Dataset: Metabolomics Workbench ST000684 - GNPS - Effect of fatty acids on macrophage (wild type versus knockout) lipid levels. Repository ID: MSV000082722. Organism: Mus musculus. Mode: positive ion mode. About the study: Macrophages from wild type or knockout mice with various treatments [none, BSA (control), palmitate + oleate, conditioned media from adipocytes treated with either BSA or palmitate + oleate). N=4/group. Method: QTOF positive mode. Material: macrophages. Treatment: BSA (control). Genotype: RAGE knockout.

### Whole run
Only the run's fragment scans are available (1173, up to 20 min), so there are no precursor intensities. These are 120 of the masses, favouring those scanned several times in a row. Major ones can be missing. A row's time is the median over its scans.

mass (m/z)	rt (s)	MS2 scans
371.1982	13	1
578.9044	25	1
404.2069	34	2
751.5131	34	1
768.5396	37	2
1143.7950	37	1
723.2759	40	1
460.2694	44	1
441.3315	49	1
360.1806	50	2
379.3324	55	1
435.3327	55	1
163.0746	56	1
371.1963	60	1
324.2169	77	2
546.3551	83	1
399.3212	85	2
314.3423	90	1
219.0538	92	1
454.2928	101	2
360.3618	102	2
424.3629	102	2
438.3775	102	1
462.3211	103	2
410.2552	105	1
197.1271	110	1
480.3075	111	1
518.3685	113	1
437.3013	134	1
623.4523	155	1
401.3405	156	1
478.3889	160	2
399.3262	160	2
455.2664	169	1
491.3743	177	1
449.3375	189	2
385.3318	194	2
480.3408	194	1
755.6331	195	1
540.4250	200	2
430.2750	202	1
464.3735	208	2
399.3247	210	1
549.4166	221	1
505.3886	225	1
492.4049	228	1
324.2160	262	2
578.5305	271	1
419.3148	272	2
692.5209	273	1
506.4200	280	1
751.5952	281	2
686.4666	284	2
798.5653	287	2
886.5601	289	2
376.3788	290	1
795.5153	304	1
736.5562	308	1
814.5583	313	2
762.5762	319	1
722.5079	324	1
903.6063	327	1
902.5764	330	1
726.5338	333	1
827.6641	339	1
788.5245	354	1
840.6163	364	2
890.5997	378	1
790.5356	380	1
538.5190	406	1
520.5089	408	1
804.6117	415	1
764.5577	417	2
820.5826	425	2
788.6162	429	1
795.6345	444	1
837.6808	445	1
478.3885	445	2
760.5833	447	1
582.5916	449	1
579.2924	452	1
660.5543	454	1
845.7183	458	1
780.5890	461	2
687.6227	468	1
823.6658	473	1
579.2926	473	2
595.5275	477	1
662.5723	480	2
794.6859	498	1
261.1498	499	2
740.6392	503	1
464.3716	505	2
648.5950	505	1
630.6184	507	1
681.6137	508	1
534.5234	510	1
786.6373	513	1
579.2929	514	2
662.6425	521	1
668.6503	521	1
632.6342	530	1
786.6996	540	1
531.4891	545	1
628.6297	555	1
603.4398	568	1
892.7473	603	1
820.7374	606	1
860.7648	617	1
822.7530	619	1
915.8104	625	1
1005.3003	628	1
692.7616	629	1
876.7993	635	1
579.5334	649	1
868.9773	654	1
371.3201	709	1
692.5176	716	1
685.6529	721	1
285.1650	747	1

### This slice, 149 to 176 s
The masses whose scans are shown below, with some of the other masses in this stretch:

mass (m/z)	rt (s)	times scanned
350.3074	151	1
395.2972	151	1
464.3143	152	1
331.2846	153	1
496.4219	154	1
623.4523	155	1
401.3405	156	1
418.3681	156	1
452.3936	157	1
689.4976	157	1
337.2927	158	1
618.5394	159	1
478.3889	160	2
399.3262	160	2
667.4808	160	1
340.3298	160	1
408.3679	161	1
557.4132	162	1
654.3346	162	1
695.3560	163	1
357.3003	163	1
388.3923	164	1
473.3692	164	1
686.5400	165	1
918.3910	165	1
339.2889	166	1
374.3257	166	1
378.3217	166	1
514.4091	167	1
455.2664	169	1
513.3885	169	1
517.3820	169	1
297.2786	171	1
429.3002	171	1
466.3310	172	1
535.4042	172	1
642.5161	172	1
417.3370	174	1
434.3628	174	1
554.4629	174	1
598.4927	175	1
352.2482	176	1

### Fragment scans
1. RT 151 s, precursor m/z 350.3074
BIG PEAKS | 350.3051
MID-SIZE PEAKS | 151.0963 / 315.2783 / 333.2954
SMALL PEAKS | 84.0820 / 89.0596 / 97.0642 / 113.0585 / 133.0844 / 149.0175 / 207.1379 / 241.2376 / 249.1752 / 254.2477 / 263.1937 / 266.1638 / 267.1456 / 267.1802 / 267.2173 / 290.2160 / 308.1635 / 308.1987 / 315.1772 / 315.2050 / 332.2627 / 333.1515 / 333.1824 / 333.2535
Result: Tentative composition C22H40NO2+. The call may need more than this one scan.

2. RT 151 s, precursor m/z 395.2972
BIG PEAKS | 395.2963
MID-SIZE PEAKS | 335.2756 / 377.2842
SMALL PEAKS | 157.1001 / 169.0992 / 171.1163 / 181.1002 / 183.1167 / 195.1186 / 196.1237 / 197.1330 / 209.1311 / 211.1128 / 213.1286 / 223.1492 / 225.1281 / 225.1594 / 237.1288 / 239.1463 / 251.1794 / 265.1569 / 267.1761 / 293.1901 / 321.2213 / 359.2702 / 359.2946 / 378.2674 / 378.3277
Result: Losses from the precursor: C2H4O2 to 335.2756. Small ions: 171.1163 C13H15+. Tentative formulas, best first: C24H43O2S+, score 0.11. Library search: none.

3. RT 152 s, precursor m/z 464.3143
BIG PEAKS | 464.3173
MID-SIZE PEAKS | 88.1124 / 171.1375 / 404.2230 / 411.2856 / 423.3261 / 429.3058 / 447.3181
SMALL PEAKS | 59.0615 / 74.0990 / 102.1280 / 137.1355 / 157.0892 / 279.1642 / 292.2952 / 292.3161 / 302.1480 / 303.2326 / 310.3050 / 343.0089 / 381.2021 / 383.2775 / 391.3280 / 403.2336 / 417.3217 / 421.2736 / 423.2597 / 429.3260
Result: Small ions: 102.1280 C6H16N+, 88.1124 C5H14N+. Formula: undetermined. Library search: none.

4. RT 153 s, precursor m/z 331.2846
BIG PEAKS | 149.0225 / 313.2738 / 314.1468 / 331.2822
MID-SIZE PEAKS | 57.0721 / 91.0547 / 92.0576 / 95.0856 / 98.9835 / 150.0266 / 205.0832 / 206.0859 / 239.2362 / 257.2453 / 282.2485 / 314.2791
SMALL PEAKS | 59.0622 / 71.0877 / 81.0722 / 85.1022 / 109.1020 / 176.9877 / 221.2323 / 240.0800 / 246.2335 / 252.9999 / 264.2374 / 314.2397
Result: Likely the lipid MG 16:0 (C19H38O4, [M+H]+).
Fragment ions: 91.0547: C7H7+; 95.0856: C7H11+; 239.2362: C16H31O+ (C3H8O3 lost); 257.2453: C16H33O2+ (C3H6O2 lost); 313.2738: C19H37O3+ (H2O lost); 331.2822: C19H39O4+ precursor

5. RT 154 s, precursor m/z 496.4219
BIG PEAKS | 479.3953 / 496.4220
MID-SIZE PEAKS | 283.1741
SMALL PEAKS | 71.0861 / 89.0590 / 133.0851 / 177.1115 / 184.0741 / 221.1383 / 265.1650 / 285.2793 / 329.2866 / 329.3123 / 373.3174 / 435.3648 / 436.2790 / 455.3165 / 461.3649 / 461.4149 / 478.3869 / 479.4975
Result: Composition C26H58NO7+; not identified further.
Fragment ions: 283.1741: C12H27O7+; 479.3953: C26H55O7+ (NH3 lost); 496.4220: C26H58NO7+ precursor

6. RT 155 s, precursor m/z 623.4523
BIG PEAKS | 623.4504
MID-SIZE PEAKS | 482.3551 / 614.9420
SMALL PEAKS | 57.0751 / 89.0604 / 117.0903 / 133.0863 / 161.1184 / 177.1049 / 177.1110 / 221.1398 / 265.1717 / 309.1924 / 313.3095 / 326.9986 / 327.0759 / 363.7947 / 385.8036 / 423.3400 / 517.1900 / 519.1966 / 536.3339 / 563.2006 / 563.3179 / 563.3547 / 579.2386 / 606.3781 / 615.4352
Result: Small ions: 133.0863 C6H13O3+, 89.0604 C4H9O2+. Formula: undetermined. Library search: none.

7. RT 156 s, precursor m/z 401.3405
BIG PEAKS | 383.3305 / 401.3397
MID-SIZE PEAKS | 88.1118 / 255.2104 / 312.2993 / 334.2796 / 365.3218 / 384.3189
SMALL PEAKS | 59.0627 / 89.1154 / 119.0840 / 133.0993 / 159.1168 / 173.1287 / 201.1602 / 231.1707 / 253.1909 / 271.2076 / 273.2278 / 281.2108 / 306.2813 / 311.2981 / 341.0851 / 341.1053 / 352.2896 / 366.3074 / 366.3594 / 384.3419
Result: Composition C27H45O2+; not identified further. Class: Steroids and steroid derivatives.
Fragment ions: 159.1168: C12H15+; 255.2104: C19H27+; 365.3218: C27H41+ (2 H2O lost); 383.3305: C27H43O+ (H2O lost); 401.3397: C27H45O2+ precursor
Structure candidates, most likely first: alfacalcidol, C=C1C(=CC=C2CCCC3(C)C2CCC3C(C)CCCC(C)C)CC(O)CC1O as [M+H]+ (27%); cholesta-5,7-dien-3beta,25-diol, CC(CCCC(C)(C)O)C1CCC2C3=CC=C4CC(O)CCC4(C)C3CCC21C as [M+H]+ (9%); 20,22-dihydroxycholesterol, CC(C)CCC(O)C(C)(O)C1CCC2C3CC=C4CC(O)CCC4(C)C3CCC21C as [M+H-H2O]+ (7%); 3beta-hydroxy-5-cholesten-26-al, CC(C=O)CCCC(C)C1CCC2C3CC=C4CC(O)CCC4(C)C3CCC12C as [M+H]+ (7%); CC(C)CCCC(C)C1CCC2C3=CCC4CC(O)CCC4(C)C34OC4CC21C as [M+H]+ (4%); not listed (46%)

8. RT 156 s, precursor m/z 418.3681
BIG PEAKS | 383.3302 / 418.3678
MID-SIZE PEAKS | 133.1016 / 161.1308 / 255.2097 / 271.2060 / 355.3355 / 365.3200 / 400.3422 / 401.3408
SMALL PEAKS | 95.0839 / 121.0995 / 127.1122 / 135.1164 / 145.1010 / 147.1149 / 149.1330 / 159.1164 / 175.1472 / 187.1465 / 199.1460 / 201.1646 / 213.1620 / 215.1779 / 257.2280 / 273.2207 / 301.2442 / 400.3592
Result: Composition C27H48NO2+; not identified further. Class: Steroids and steroid derivatives.
Fragment ions: 133.1016: C10H13+; 135.1164: C10H15+; 175.1472: C13H19+; 215.1779: C16H23+; 355.3355: C26H43+ (CH5NO2 lost); 365.3200: C27H41+ (2 H2O + NH3 lost); 383.3302: C27H43O+ (H2O + NH3 lost); 400.3592: C27H46NO+ (H2O lost); 401.3408: C27H45O2+ (NH3 lost); 418.3678: C27H48NO2+ precursor

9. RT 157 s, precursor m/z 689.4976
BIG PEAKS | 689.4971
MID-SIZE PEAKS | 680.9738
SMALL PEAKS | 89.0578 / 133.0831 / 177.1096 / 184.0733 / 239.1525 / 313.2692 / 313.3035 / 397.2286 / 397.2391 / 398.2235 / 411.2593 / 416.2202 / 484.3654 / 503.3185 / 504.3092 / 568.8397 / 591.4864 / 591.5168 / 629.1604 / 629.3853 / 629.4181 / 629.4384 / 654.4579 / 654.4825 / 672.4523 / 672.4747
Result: Losses from the precursor: H2O + NH3 to 654.4579, H3PO4 to 591.5168. Formula: undetermined. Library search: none.

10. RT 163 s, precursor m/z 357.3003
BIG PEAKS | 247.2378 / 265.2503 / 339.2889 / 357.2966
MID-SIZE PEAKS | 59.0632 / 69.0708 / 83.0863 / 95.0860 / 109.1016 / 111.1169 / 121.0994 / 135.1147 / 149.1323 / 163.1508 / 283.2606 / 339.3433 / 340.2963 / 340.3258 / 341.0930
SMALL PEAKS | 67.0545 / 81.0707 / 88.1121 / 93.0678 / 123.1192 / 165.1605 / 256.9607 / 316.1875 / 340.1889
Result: [M+H]+ of MG 18:1, C21H40O4.
Fragment ions: 67.0545: C5H7+; 69.0708: C5H9+; 81.0707: C6H9+; 83.0863: C6H11+; 95.0860: C7H11+; 109.1016: C8H13+; 111.1169: C8H15+; 149.1323: C11H17+; 265.2503: C18H33O+ (C3H8O3 lost); 339.2889: C21H39O3+ (H2O lost); 357.2966: C21H41O4+ precursor

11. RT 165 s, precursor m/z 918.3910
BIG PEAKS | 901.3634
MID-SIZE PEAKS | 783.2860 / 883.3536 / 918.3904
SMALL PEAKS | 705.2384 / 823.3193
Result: Losses from the precursor: NH3 to 901.3634, H2O + NH3 to 883.3536. Formula: undetermined. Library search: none.

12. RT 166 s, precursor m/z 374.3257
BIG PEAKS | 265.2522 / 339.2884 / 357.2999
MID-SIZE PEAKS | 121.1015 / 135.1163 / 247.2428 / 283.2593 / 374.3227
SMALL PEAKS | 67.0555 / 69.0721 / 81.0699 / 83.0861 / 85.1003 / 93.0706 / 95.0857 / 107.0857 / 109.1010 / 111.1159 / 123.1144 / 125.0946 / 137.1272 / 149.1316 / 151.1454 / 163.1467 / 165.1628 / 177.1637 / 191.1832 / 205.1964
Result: Comes out with scan 10, and the two masses fit one molecule, C21H40O4, as [M+H]+ there and [M+NH4]+ here. [M+NH4]+ of MG 18:1, C21H40O4.
Fragment ions: 121.1015: C9H13+; 135.1163: C10H15+; 149.1316: C11H17+; 247.2428: C18H31+; 265.2522: C18H33O+; 339.2884: C21H39O3+ (H2O + NH3 lost); 357.2999: C21H41O4+ (NH3 lost); 374.3227: C21H44NO4+ precursor

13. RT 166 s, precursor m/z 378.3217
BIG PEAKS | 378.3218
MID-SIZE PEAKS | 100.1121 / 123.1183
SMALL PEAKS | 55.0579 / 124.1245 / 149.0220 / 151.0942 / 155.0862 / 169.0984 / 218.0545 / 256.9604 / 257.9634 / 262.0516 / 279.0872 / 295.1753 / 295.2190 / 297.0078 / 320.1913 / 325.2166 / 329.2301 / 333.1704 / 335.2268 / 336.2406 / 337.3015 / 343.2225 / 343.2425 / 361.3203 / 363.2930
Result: Small ions: 155.0862 C12H11+, 100.1121 C6H14N+. Formula: undetermined. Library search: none.

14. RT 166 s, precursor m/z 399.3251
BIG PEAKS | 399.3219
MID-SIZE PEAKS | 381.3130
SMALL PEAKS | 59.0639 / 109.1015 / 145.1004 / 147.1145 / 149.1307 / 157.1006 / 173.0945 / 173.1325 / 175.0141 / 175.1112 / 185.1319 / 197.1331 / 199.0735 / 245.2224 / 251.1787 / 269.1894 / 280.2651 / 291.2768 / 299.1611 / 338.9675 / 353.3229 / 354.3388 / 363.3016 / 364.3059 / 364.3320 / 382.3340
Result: Composition C27H43O2+; not identified further. Class: Steroids and steroid derivatives.
Fragment ions: 175.1112: C12H15O+; 269.1894: C19H25O+; 363.3016: C27H39+ (2 H2O lost); 381.3130: C27H41O+ (H2O lost); 399.3219: C27H43O2+ precursor

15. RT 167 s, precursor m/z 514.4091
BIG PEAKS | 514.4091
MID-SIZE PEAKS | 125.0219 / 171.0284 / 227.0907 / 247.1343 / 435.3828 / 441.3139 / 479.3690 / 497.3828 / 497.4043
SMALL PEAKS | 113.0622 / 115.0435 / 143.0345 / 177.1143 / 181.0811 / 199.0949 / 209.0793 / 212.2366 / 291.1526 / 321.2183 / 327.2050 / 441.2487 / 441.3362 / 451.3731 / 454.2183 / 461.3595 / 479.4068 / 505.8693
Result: Composition C29H56NO6+; not identified further.
Fragment ions: 143.0345: C6H7O4+; 171.0284: C7H7O5+; 199.0949: C10H15O4+; 209.0793: C11H13O4+; 212.2366: C14H30N+; 227.0907: C11H15O5+; 435.3828: C28H51O3+ (CH5NO3 lost); 461.3595: C29H49O4+ (2 H2O + NH3 lost); 479.3690: C29H51O5+ (H2O + NH3 lost); 497.3828: C29H53O6+ (NH3 lost); 514.4091: C29H56NO6+ precursor

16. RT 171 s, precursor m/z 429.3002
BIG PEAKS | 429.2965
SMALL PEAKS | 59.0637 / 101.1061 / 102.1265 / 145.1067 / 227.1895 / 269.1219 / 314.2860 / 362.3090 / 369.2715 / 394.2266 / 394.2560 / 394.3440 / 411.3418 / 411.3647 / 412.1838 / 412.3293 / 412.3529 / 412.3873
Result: Small ions: 102.1265 C6H16N+, 101.1061 C5H13N2+. Formula: undetermined. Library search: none.

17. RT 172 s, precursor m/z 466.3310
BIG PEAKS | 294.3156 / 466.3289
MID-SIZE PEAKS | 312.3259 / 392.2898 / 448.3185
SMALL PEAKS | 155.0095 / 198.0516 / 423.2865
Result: Ion C23H49NO6P+, likely [M+H]+ of C23H48NO6P; structure open. Class: Glycerophospholipids.
Fragment ions: 294.3156: C20H40N+; 312.3259: C20H42NO+; 392.2898: C20H43NO4P+ (C3H6O2 lost); 423.2865: C21H44O6P+ (C2H5N lost); 448.3185: C23H47NO5P+ (H2O lost); 466.3289: C23H49NO6P+ precursor

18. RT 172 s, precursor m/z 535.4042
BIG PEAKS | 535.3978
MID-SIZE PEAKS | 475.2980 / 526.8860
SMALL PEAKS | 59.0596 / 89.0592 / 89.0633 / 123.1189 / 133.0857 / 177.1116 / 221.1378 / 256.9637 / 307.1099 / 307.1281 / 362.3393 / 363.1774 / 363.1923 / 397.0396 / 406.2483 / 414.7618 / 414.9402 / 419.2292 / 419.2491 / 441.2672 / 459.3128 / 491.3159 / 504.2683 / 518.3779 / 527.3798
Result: Losses from the precursor: NH3 to 518.3779. Small ions: 89.0592 C4H9O2+, 59.0596 C2H7N2+. Formula: undetermined. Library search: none.

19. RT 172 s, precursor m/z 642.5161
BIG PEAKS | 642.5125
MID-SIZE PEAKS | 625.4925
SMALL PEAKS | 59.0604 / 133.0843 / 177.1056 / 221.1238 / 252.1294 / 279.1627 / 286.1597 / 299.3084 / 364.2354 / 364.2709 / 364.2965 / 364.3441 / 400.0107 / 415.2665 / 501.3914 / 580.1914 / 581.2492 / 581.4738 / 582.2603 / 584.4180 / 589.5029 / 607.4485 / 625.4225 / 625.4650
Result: Level 4: C37H69N3O4 | [M+Na]+.
Fragment ions: 59.0604: C2H7N2+; 279.1627: C19H21NO+•; 364.2354: C20H32N2O4+•; 415.2665: C23H38NNaO4+•; 625.4925: C37H66N2NaO4+ (NH3 lost); 642.5125: C37H69N3NaO4+ precursor

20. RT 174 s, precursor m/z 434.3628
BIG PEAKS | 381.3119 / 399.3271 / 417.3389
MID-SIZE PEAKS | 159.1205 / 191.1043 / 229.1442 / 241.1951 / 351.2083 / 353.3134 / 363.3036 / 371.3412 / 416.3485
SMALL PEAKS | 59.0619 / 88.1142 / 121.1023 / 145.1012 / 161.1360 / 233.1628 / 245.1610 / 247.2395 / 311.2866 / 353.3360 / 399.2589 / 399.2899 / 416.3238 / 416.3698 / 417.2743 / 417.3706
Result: Tentative composition C27H48NO3+. Another ion of the same compound would help confirm this.
Fragment ions: 363.3036: C27H39+; 381.3119: C27H41O+ (2 H2O + NH3 lost); 399.3271: C27H43O2+ (H2O + NH3 lost)

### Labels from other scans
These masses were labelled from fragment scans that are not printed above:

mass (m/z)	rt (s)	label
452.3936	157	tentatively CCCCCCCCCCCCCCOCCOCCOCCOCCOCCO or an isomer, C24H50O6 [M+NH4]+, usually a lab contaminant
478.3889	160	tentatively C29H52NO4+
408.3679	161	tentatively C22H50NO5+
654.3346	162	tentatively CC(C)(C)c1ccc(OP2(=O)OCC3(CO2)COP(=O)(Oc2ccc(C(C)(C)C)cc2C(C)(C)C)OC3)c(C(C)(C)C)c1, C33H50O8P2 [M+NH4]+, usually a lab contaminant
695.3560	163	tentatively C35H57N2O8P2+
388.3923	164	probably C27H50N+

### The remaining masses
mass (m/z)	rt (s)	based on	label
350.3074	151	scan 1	tentatively C22H40NO2+
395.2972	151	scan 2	unassigned
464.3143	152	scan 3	unassigned
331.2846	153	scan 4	likely MG 16:0, C19H38O4 [M+H]+
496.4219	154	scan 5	C26H58NO7+
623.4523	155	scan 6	unassigned
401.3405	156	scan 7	C27H45O2+
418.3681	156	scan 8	C27H48NO2+
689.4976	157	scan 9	unassigned
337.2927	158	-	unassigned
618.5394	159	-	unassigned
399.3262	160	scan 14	C27H43O2+
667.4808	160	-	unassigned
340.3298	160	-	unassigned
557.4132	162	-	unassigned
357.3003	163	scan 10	MG 18:1, C21H40O4 [M+H]+
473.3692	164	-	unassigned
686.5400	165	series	likely a PEG-type polymer or detergent, one of a series with steps of C2H4O
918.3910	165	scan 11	unassigned
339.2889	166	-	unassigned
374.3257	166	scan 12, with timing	probably [M+NH4]+ of the molecule that gives 357.3003 (MG 18:1)
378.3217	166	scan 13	unassigned
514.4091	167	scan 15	C29H56NO6+
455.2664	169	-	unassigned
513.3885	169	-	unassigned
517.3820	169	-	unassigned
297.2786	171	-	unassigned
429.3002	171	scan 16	unassigned
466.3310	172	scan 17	probably C23H48NO6P [M+H]+
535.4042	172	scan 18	unassigned
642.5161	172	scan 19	probably C37H69N3O4 [M+Na]+
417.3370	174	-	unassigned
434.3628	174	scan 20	tentatively C27H48NO3+
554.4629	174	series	likely a PEG-type polymer or detergent, one of a series with steps of C2H4O
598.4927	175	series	likely a PEG-type polymer or detergent, one of a series with steps of C2H4O
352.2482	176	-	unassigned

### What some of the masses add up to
- At 163 s, 2 masses probably come from one molecule, MG 18:1 (C21H40O4): 357.3003 [M+H]+ and 374.3257 [M+NH4]+.